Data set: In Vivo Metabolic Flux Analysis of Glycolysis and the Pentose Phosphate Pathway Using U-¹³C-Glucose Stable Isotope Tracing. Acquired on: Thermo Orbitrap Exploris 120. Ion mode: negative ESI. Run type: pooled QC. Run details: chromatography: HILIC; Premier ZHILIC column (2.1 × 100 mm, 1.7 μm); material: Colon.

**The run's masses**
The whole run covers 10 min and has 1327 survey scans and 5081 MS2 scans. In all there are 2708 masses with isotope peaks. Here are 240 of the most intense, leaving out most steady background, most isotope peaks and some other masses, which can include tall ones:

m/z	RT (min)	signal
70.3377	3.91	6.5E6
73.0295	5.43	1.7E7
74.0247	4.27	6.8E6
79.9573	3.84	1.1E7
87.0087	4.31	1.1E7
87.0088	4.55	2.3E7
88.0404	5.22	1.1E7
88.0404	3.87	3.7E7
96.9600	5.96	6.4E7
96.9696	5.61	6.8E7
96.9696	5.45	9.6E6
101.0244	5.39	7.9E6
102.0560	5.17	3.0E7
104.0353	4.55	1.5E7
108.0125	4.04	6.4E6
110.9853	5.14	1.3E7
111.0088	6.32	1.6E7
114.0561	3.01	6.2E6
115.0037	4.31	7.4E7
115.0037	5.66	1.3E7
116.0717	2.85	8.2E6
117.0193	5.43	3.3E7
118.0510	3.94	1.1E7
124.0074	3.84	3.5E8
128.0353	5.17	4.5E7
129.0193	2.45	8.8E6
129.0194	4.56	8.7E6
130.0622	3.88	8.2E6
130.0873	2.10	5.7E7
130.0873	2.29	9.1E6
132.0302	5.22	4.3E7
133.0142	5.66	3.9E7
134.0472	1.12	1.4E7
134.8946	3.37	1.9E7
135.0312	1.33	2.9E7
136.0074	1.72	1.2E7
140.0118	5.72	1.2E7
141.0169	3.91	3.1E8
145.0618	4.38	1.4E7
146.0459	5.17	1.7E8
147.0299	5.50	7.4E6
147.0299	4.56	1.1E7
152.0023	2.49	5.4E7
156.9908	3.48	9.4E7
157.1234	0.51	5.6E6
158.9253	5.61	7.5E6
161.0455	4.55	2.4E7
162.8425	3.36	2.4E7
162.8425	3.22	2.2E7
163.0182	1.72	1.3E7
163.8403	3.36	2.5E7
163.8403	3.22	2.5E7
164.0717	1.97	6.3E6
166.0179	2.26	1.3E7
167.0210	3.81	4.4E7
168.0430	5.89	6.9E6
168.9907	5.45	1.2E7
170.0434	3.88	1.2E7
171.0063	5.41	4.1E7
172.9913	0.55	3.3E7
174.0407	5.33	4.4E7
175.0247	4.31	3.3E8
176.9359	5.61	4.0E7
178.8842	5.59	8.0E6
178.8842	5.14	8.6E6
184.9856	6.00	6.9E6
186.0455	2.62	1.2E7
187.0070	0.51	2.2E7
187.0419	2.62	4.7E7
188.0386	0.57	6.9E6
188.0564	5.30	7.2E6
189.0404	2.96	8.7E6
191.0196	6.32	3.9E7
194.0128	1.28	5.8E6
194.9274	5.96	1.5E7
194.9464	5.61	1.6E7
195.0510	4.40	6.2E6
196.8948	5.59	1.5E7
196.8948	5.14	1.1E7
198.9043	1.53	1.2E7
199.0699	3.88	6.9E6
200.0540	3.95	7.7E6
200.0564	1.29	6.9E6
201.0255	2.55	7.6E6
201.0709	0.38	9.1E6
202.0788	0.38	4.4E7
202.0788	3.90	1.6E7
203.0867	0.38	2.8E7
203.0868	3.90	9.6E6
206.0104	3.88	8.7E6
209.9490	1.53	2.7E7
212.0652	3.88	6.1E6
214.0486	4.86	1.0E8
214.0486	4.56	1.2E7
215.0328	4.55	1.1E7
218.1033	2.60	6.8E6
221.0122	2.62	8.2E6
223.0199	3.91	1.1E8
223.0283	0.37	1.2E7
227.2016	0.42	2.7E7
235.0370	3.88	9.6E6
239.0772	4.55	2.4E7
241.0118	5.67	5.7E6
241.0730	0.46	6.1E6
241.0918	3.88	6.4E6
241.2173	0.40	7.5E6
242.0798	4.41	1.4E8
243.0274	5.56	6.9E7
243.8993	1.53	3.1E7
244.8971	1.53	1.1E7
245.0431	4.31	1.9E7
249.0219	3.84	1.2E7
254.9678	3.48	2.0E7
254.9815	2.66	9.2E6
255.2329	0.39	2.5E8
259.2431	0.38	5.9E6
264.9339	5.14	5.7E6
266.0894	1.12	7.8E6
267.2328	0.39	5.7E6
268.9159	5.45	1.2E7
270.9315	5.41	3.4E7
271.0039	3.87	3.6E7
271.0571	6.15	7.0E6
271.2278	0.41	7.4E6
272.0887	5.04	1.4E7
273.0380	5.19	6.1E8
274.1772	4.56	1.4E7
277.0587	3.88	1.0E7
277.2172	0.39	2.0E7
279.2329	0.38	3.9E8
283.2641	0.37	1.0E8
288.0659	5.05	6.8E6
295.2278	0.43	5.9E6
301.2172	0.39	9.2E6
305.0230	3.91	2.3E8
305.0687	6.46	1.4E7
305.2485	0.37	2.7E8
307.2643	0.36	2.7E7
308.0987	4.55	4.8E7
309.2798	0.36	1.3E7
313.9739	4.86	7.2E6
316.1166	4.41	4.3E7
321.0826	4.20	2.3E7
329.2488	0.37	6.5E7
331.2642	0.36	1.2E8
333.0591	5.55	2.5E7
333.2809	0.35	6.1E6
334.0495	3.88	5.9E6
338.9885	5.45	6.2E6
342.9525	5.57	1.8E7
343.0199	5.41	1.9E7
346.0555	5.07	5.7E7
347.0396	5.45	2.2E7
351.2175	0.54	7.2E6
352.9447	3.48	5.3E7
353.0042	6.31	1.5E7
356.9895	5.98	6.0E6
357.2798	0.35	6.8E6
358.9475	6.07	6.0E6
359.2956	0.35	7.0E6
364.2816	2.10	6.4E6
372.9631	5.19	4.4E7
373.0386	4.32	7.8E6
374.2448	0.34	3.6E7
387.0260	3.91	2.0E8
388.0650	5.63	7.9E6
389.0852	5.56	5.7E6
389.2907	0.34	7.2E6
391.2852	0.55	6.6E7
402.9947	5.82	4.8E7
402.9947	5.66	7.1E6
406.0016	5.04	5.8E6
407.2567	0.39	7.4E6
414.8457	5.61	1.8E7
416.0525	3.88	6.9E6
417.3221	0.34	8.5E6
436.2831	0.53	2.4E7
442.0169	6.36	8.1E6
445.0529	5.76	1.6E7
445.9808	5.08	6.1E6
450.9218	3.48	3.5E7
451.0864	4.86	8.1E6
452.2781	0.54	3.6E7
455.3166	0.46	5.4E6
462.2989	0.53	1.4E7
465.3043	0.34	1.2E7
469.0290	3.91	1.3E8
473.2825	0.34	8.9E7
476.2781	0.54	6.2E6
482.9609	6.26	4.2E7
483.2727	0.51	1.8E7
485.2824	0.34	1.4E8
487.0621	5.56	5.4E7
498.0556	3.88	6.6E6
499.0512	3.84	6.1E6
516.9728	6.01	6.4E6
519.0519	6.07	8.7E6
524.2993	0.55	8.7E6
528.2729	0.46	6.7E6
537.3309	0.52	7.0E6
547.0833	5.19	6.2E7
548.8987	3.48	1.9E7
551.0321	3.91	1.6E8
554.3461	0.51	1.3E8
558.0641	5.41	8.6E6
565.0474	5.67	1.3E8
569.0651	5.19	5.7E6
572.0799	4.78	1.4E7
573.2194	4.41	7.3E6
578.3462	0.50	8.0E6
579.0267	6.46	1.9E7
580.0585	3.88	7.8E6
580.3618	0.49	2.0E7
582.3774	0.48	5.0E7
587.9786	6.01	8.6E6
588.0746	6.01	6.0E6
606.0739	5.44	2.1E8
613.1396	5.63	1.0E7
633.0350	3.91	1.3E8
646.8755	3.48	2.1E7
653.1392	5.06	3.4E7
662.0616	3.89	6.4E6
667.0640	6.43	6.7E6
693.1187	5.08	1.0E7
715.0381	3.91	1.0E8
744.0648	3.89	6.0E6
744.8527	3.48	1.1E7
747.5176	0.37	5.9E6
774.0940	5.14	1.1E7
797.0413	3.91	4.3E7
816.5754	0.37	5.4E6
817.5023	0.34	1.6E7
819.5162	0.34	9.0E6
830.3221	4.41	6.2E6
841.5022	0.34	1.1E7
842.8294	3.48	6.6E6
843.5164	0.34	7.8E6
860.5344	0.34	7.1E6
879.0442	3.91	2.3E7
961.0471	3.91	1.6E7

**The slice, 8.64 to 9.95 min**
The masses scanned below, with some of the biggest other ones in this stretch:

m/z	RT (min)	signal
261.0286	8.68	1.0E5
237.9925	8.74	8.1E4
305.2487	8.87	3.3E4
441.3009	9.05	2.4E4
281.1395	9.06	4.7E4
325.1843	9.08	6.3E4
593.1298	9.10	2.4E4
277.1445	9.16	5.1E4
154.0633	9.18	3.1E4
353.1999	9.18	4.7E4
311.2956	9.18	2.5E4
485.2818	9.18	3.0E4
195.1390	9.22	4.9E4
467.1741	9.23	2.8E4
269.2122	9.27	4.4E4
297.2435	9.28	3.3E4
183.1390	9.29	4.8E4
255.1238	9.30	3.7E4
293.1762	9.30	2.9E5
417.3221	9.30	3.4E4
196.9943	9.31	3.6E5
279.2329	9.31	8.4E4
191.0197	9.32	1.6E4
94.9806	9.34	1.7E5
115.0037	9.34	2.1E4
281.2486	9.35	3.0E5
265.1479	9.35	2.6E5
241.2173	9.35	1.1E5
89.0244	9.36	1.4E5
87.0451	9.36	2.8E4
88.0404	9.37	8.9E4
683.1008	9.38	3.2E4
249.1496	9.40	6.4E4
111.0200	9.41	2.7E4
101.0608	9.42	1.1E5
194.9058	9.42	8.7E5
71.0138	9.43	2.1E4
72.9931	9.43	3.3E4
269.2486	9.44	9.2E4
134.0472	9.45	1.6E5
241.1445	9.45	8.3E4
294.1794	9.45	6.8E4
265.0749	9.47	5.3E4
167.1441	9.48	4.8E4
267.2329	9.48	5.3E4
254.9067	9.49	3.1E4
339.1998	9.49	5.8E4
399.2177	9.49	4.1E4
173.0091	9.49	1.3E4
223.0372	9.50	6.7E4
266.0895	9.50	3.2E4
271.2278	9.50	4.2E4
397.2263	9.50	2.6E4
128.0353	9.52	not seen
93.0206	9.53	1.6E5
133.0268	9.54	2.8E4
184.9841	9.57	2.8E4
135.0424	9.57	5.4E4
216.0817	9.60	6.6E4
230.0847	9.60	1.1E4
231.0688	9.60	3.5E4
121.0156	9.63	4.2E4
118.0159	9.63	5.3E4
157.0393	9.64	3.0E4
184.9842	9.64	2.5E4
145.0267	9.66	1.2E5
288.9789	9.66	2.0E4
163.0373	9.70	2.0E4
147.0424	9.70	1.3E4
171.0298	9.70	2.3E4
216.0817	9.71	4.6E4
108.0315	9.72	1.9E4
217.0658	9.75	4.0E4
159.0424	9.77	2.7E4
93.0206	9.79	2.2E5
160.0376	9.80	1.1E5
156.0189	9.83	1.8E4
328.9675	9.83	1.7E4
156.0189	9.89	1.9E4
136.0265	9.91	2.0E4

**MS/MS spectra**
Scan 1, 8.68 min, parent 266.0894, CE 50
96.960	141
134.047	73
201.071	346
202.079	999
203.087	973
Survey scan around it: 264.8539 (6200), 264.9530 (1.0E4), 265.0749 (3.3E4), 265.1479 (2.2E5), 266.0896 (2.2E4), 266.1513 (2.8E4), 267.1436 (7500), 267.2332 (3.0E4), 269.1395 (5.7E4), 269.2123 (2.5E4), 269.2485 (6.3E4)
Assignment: Ion formula probably C10H12N5O4-. Much of the strong signal is not assigned to this ion. The spectrum may be mixed.

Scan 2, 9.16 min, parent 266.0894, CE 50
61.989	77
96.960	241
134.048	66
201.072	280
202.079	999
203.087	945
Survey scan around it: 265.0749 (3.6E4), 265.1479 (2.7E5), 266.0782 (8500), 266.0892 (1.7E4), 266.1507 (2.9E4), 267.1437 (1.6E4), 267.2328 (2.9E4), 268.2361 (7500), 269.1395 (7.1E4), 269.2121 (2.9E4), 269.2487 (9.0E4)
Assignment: Ion formula probably C10H12N5O4-. Much of the strong signal is not assigned to this ion. The spectrum may be mixed.

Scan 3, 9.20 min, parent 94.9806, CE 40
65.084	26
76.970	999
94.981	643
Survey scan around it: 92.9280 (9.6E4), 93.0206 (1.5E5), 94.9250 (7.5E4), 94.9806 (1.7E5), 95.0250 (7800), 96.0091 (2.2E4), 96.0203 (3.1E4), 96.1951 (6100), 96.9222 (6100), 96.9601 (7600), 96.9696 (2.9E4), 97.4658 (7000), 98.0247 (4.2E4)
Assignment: Likely inorganic or metal-containing ion. A better scan would help confirm this.

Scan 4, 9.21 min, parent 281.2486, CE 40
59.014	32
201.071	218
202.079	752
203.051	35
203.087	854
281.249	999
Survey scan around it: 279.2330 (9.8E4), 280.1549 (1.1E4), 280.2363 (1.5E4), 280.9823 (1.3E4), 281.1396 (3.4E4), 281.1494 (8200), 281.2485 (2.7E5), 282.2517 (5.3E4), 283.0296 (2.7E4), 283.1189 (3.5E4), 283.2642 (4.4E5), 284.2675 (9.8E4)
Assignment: The ion is C18H33O2-. Much of the strong signal is not assigned to this ion.

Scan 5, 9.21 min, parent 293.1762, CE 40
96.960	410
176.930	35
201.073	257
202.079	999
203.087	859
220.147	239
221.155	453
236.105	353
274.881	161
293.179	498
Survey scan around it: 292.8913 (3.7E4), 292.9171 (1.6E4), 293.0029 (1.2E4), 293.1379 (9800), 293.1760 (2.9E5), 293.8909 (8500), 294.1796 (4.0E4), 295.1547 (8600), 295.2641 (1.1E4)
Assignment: Ion formula probably C17H25O4-. Much of the strong signal is not assigned to this ion.

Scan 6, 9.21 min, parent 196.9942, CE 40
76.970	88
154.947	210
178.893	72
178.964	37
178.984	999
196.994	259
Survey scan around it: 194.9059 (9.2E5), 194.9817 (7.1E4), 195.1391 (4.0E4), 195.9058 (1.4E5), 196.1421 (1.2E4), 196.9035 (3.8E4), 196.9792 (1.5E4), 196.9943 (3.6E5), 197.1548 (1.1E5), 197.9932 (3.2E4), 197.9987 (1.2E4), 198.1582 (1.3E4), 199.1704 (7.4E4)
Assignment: Likely inorganic or metal-containing ion.

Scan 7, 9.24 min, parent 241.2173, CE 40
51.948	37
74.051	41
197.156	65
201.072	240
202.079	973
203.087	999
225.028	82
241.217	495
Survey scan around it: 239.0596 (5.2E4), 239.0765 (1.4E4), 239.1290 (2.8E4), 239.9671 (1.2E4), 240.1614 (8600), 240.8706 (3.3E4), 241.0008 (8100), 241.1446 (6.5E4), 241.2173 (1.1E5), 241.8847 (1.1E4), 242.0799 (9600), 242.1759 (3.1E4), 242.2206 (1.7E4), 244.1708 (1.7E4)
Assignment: The ion is C15H29O2-. Much of the strong signal is not assigned to this ion.

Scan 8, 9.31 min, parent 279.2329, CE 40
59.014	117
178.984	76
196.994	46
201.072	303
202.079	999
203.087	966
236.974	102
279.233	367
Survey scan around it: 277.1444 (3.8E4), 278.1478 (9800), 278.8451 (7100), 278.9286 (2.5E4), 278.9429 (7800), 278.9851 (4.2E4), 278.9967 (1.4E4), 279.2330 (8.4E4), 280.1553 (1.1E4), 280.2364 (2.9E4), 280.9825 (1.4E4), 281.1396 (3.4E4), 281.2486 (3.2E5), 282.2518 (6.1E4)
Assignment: Ion formula probably C18H31O2-. Much of the strong signal is not assigned to this ion. The spectrum may be mixed.

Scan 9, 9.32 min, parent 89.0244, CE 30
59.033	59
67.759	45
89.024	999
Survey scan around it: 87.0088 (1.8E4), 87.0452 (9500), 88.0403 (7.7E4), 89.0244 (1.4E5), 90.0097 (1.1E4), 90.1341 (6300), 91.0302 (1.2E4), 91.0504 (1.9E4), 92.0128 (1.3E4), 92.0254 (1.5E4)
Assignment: Ion formula probably C3H5O3-. A better scan would help confirm this.

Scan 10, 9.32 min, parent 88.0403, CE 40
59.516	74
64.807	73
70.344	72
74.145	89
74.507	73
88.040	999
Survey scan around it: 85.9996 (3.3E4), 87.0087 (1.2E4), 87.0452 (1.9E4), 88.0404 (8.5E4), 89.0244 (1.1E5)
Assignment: Ion formula probably C3H6NO2-. A better scan would help confirm this.

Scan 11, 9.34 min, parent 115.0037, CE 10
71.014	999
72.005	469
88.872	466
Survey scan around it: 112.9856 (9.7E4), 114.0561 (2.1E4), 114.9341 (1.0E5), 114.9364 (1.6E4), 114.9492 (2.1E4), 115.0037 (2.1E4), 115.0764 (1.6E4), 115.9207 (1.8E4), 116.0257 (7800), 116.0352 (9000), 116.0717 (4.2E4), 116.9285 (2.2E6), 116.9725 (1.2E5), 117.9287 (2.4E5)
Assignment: Ion C4H3O4-, likely [M-H]- of C4H4O4; structure open.
Ranked candidates for C4H4O4 [M-H]-: Fumaric acid, O=C(O)C=CC(=O)O 41%; 2-methyl-3-oxooxirane-2-carboxylic acid, CC1(C(=O)O)OC1=O 5%; 3,4-dioxobutanoic acid, O=CC(=O)CC(=O)O 4%; something else 50%
Annotated peaks: 71.014 C3H3O2-

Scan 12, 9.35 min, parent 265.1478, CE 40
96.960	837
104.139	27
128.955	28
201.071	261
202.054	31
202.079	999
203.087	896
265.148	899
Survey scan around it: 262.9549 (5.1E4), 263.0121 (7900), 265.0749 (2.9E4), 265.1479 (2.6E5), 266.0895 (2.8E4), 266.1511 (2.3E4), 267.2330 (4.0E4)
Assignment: The ion is C12H25O4S-. Much of the strong signal is not assigned to this ion.

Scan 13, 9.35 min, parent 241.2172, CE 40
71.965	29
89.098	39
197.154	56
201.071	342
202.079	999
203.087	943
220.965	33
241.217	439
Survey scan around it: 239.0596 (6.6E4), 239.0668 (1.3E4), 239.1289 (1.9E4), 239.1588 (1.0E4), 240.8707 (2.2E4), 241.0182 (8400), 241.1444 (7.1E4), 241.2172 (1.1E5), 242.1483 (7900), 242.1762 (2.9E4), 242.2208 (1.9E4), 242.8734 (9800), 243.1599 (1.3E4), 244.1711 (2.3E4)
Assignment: The ion is C15H29O2-. Much of the strong signal is not assigned to this ion.

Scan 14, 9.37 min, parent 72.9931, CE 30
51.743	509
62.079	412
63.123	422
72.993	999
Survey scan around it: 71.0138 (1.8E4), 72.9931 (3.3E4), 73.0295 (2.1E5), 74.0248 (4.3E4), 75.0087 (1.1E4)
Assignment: The ion is C2HO3-. This ion alone may not settle the call. The spectrum may be mixed.

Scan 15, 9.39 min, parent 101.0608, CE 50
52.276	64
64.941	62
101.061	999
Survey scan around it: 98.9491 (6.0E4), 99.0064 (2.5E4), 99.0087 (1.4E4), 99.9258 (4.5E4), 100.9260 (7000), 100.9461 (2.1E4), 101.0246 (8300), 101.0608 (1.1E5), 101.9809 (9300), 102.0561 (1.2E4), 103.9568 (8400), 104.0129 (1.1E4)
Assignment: Ion formula probably C5H9O2-. A better scan would help confirm this.

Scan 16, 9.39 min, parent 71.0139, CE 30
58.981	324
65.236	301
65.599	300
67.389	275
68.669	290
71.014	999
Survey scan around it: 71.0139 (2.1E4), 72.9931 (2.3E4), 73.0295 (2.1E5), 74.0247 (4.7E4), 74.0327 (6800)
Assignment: Ion formula probably C3H3O2-. A better scan would help confirm this. Much of the strong signal is not assigned to this ion.

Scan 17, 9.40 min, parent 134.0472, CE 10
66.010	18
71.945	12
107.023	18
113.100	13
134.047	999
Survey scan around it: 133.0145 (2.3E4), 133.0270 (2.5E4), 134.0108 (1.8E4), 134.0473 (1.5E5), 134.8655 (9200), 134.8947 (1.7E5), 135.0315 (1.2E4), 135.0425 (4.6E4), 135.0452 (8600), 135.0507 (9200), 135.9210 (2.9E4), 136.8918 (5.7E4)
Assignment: The ion is C5H4N5-.

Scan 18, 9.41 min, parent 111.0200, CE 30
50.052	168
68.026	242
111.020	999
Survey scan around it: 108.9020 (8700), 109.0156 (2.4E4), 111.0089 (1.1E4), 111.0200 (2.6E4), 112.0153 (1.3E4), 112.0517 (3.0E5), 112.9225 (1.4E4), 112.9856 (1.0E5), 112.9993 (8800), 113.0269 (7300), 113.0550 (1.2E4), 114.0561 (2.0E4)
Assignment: Ion formula probably C4H3N2O2-. A better scan would help confirm this.

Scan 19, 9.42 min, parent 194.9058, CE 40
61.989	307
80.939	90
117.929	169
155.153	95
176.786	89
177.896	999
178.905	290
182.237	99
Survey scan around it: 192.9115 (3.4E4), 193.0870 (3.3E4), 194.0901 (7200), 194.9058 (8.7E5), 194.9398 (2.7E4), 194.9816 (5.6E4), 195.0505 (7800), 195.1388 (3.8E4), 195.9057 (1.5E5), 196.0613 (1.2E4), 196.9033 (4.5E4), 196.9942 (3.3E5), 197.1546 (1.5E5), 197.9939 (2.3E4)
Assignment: Likely inorganic or metal-containing ion.

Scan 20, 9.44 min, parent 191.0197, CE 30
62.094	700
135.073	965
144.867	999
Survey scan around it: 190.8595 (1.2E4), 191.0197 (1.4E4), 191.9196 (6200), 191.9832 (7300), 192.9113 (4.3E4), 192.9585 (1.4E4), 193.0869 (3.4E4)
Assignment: Ion formula probably C6H7O7-. Much of the strong signal is not assigned to this ion.

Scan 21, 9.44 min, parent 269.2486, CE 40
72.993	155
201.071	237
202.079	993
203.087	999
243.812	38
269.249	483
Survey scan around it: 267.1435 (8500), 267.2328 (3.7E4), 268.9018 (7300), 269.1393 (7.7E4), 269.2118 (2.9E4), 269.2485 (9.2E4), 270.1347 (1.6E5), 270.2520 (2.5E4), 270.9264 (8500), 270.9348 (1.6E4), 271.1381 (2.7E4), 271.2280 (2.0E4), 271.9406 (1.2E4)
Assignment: Ion formula probably C17H33O2-. Much of the strong signal is not assigned to this ion. The spectrum may be mixed.

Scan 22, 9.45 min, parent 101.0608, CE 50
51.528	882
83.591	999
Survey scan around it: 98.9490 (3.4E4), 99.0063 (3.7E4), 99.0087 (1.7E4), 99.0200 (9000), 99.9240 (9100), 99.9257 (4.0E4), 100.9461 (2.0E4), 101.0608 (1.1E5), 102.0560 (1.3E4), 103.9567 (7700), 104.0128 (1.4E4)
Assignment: Ion formula probably C5H9O2-. A better scan would help confirm this. Much of the strong signal is not assigned to this ion.

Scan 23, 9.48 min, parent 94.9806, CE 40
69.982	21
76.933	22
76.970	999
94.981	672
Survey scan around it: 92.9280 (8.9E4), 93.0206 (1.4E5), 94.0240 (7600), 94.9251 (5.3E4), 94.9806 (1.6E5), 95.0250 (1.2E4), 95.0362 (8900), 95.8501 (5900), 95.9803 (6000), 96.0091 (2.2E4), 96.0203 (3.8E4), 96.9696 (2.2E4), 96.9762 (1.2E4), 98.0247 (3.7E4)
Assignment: Likely inorganic or metal-containing ion. A better scan would help confirm this.

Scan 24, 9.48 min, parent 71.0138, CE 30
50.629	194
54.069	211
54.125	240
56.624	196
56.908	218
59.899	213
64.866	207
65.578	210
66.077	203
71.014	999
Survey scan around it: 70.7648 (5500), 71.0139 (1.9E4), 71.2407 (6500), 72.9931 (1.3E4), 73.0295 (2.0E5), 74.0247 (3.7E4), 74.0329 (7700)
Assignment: Ion formula probably C3H3O2-. Much of the strong signal is not assigned to this ion.

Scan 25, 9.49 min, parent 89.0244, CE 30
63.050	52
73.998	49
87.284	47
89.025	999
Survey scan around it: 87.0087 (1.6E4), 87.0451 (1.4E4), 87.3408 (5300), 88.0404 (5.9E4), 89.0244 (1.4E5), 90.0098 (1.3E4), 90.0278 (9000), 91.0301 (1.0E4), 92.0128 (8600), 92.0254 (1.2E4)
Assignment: Ion formula probably C3H5O3-. A better scan would help confirm this.

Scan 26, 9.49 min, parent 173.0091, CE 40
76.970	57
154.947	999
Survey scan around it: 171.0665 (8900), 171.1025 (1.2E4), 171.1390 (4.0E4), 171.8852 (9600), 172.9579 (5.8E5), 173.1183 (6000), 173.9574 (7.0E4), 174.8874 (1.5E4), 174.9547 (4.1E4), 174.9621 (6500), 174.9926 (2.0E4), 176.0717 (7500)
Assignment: Ion formula probably C6H5O6-. This spectrum alone may not be enough to confirm it. Much of the strong signal is not assigned to this ion. The spectrum may be mixed.

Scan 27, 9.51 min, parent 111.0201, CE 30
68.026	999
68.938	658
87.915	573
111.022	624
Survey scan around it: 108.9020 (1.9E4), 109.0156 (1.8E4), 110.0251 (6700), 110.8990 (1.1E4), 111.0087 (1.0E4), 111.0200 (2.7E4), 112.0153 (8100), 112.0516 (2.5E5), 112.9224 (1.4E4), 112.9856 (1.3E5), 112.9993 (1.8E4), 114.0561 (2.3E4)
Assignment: Ion formula probably C4H3N2O2-.

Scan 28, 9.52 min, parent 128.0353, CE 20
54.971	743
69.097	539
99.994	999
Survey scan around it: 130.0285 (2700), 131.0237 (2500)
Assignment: The ion is C5H6NO3-. Much of the strong signal is not assigned to this ion.

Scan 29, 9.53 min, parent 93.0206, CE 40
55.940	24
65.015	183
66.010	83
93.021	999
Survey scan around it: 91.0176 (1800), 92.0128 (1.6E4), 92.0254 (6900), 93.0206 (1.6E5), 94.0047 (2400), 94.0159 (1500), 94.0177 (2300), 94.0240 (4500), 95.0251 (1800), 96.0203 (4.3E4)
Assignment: Ion C3HN4-, likely [M-H]- of C3H2N4; structure open.

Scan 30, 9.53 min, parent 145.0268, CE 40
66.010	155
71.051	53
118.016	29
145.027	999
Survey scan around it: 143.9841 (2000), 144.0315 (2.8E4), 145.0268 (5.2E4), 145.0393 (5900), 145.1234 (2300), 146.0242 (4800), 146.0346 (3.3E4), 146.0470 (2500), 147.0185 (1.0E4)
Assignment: Ion C5HN6-, likely [M-H]- of C5H2N6; structure open.

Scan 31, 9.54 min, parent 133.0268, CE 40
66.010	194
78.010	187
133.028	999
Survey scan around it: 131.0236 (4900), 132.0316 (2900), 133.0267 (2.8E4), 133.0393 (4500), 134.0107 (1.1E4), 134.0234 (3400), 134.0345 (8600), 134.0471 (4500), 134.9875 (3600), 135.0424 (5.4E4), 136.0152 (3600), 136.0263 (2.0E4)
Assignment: Ion formula probably C4HN6-.
Annotated peaks: 78.010 C3N3-; 133.028 C4HN6- precursor

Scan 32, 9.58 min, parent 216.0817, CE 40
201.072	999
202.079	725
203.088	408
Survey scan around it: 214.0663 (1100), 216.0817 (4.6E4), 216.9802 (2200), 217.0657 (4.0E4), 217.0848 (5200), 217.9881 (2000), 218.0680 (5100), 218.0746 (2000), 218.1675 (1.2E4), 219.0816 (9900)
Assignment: Ion C16H10N-, likely [M-H]- of C16H11N; structure open.

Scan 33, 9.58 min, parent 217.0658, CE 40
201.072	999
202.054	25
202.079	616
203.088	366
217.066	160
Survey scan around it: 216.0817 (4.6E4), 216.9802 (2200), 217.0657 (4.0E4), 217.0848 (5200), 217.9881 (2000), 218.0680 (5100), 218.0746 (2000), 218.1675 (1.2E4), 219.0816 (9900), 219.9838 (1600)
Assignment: The ion is C16H9O-. A better scan would help confirm this.

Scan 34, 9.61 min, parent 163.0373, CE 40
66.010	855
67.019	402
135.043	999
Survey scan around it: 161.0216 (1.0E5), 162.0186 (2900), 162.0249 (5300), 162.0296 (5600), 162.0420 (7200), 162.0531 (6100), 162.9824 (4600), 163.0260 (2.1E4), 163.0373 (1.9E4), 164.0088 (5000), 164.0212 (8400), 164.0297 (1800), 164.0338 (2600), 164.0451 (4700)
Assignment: Ion C5H3N6O-, likely [M-H]- of C5H4N6O; structure open. The spectrum may be mixed.
Ranked candidates for C5H4N6O [M-H]-: C1Nc2nc3nonc3nc2N1 7%; 3-(1,2,4-triazol-4-yl)-1H-1,2,4-triazole-5-carbaldehyde, O=Cc1nc(-n2cnnc2)n[nH]1 3%; something else 90%

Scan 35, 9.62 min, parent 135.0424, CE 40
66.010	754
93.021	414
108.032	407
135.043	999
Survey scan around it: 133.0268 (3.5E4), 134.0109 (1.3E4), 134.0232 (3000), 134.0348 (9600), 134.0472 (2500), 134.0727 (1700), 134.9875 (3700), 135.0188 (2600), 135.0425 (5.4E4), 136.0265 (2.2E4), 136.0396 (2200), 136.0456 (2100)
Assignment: Ion C4H3N6-, likely [M-H]- of C4H4N6; structure open.
Ranked candidates for C4H4N6 [M-H]-: [1,2,4]triazolo[1,5-a][1,3,5]triazin-7-amine, Nc1ncnc2ncnn12 8%; 4,6-diamino-1,3,5-triazine-2-carbonitrile, N#Cc1nc(N)nc(N)n1 4%; something else 88%

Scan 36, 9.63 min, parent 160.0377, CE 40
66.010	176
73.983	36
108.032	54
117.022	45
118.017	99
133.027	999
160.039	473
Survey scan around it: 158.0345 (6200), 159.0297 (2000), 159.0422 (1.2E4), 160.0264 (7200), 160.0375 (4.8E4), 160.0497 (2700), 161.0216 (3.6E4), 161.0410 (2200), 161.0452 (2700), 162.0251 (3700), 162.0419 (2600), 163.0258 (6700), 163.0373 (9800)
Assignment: Ion C5H2N7-, likely [M-H]- of C5H3N7; structure open.
Ranked candidates for C5H3N7 [M-H]-: N#CNc1nc(N)nc(C#N)n1 (in silico) 13%; [4-(cyanoamino)-1,3,5-triazin-2-yl]cyanamide, N#CNc1ncnc(NC#N)n1 6%; N#Cc1nnc2ncnn2c1N 4%; N#Cc1nc(-n2cnnc2)n[nH]1 (in silico) 3%; something else 74%

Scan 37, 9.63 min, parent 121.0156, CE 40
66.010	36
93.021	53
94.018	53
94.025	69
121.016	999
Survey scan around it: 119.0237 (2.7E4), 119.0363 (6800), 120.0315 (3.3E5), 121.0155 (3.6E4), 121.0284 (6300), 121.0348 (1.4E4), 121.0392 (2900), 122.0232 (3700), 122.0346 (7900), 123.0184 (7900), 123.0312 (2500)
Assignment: Ion formula probably C4HN4O-.

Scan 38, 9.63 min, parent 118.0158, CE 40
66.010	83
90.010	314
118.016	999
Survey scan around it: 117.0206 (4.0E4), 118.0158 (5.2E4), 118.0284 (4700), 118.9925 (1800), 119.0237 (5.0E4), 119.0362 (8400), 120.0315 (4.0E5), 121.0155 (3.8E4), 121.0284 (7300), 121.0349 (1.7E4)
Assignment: Ion C4N5-, likely [M-H]- of C4HN5; structure open.

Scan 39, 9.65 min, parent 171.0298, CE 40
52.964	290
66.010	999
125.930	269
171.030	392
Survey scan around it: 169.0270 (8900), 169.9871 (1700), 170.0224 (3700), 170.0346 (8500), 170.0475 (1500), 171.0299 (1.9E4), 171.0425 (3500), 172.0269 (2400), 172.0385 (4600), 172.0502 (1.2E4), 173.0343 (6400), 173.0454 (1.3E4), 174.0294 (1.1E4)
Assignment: Ion formula probably C7H7O5-.
Annotated peaks: 66.010 C4H2O-•; 171.030 C7H7O5- precursor

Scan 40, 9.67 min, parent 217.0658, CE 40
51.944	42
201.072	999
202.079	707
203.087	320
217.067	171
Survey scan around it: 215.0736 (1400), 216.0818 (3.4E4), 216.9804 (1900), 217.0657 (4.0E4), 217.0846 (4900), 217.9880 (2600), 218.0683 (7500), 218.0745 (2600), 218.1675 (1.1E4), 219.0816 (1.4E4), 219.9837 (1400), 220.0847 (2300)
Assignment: Ion formula probably C16H9O-.

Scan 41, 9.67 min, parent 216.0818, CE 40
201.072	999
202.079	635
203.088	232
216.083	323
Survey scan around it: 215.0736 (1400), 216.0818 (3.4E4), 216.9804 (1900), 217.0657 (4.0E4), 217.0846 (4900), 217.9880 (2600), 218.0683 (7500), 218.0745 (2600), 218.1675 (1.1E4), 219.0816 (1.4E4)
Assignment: Ion formula probably C16H10N-. A better scan would help confirm this.

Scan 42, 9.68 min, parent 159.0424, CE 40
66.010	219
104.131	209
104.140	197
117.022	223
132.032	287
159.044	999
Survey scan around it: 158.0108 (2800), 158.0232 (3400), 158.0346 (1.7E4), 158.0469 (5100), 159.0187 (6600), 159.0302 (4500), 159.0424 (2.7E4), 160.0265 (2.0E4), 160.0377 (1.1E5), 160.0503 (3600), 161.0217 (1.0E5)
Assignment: Ion C6H3N6-, likely [M-H]- of C6H4N6; structure open.
Ranked candidates for C6H4N6 [M-H]-: 4-amino-2H-pyrazolo[3,4-d]pyrimidine-3-carbonitrile, N#Cc1[nH]nc2ncnc(N)c12 27%; Nc1nc2ncnc3ncn1c32 14%; c1nc2nc3nc[nH]c3nc2[nH]1 5%; something else 54%

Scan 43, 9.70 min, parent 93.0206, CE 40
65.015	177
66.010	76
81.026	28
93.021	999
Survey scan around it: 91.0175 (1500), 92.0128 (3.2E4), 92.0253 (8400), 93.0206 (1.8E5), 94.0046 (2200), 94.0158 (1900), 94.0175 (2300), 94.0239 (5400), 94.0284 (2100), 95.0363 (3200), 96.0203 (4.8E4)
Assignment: Ion C3HN4-, likely [M-H]- of C3H2N4; structure open.

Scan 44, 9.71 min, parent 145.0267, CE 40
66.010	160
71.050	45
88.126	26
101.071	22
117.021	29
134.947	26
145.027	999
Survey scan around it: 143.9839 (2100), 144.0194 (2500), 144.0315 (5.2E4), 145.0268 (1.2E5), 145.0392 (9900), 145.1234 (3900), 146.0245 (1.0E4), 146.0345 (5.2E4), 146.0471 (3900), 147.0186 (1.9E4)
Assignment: The ion is C5HN6-. A better scan would help confirm this.

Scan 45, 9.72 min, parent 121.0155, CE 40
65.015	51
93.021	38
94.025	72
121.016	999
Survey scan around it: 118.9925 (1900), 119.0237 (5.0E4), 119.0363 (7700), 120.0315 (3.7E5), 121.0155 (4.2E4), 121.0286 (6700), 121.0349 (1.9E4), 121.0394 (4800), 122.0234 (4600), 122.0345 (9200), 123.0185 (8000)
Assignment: Ion formula probably C4HN4O-.
Ranked candidates for C4H2N4O [M-H]-: O=C1N=Nc2nc[nH]c21 (in silico) 6%; OC1=NN=C2C=NN=C12 (in silico) 4%; something else 90%
Annotated peaks: 65.015 C3HN2-; 121.016 C4HN4O- precursor

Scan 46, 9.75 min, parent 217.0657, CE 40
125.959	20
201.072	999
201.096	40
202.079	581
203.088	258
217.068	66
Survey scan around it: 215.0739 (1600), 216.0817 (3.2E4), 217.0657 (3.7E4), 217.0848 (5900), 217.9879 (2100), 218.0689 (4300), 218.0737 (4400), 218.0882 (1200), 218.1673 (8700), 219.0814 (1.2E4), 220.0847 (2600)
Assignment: Ion formula probably C16H9O-.

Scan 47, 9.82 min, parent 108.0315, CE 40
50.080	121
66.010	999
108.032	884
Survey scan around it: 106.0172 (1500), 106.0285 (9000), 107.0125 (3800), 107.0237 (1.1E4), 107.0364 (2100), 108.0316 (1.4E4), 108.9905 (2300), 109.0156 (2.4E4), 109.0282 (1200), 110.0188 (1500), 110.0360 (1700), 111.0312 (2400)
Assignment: The ion is C3H2N5-. May be an in-source fragment.

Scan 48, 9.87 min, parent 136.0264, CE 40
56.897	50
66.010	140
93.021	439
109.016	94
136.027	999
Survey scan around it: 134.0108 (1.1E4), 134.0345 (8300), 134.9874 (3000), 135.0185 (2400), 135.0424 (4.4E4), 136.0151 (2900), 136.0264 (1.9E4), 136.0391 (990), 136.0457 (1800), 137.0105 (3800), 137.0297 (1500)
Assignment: Ion C4H2N5O-, likely [M-H]- of C4H3N5O; structure open.

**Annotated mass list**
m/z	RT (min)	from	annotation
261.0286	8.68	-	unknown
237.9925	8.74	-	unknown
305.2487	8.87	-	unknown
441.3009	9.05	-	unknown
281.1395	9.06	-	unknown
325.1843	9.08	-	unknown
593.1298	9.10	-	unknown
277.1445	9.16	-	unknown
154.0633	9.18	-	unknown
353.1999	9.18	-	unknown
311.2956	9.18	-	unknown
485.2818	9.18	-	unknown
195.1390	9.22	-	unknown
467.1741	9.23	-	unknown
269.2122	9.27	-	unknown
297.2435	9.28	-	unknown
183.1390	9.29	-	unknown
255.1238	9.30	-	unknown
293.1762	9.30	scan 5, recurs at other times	tentatively C17H25O4- (the spectrum may be mixed) (perhaps background, or a peak's tail)
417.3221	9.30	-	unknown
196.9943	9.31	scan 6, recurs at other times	probably an inorganic or metal-containing ion (perhaps background, or a peak's tail)
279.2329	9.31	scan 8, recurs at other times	tentatively C18H31O2- (the spectrum may be mixed) (perhaps background, or a peak's tail)
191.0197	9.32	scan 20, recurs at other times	tentatively C6H7O7- (the spectrum may be mixed) (perhaps background, or a peak's tail)
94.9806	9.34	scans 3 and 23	probably an inorganic or metal-containing ion
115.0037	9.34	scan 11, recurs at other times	probably C4H4O4 [M-H]- (perhaps background, or a peak's tail)
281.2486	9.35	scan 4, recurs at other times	probably C18H33O2- (the spectrum may be mixed) (perhaps background, or a peak's tail)
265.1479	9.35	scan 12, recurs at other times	probably C12H25O4S- (the spectrum may be mixed) (perhaps background, or a peak's tail)
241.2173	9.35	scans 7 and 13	probably C15H29O2- (the spectrum may be mixed)
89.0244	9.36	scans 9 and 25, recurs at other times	tentatively C3H5O3- (perhaps background, or a peak's tail)
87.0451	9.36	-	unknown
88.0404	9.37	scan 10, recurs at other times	tentatively C3H6NO2- (perhaps background, or a peak's tail)
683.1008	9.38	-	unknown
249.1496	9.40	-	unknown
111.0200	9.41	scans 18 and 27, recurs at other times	tentatively C4H3N2O2- (perhaps background, or a peak's tail)
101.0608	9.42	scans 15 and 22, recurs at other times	tentatively C5H9O2- (perhaps background, or a peak's tail)
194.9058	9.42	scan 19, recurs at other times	probably an inorganic or metal-containing ion (perhaps background, or a peak's tail)
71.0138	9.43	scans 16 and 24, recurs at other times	tentatively C3H3O2- (the spectrum may be mixed) (perhaps background, or a peak's tail)
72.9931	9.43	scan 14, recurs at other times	probably C2HO3- (the spectrum may be mixed) (perhaps background, or a peak's tail)
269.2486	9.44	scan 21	tentatively C17H33O2- (the spectrum may be mixed)
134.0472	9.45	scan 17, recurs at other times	C5H4N5- (perhaps background, or a peak's tail)
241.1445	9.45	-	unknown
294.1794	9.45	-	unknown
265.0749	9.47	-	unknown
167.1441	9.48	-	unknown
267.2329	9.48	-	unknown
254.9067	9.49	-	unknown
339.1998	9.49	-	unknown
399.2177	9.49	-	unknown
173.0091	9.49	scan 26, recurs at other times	tentatively C6H5O6- (the spectrum may be mixed) (perhaps background, or a peak's tail)
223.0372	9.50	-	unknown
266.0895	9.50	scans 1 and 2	tentatively C10H12N5O4- (the spectrum may be mixed)
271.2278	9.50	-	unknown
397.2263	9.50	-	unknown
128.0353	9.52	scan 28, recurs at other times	probably C5H6NO3- (the spectrum may be mixed) (not in the survey scan, so doubtful) (perhaps background, or a peak's tail)
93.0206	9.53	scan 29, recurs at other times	probably C3H2N4 [M-H]- (perhaps background, or a peak's tail)
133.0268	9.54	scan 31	tentatively C4HN6-
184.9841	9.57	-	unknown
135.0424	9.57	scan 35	probably C4H4N6 [M-H]-
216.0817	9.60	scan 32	probably C16H11N [M-H]-
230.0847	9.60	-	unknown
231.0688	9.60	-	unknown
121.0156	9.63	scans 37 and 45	tentatively C4HN4O-
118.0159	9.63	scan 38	probably C4HN5 [M-H]-
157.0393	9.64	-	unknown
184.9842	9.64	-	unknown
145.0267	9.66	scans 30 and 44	probably C5H2N6 [M-H]-
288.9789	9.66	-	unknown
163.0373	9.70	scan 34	probably C5H4N6O [M-H]- (the spectrum may be mixed)
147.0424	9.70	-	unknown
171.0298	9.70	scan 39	tentatively C7H7O5-
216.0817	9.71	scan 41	tentatively C16H10N-
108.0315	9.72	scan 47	probably C3H2N5-
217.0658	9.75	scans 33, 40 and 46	probably C16H9O-
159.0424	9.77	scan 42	probably C6H4N6 [M-H]-
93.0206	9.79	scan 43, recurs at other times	probably C3H2N4 [M-H]- (perhaps background, or a peak's tail)
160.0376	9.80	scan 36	probably C5H3N7 [M-H]-
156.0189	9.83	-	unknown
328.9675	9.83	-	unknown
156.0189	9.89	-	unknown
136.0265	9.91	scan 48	probably C4H3N5O [M-H]-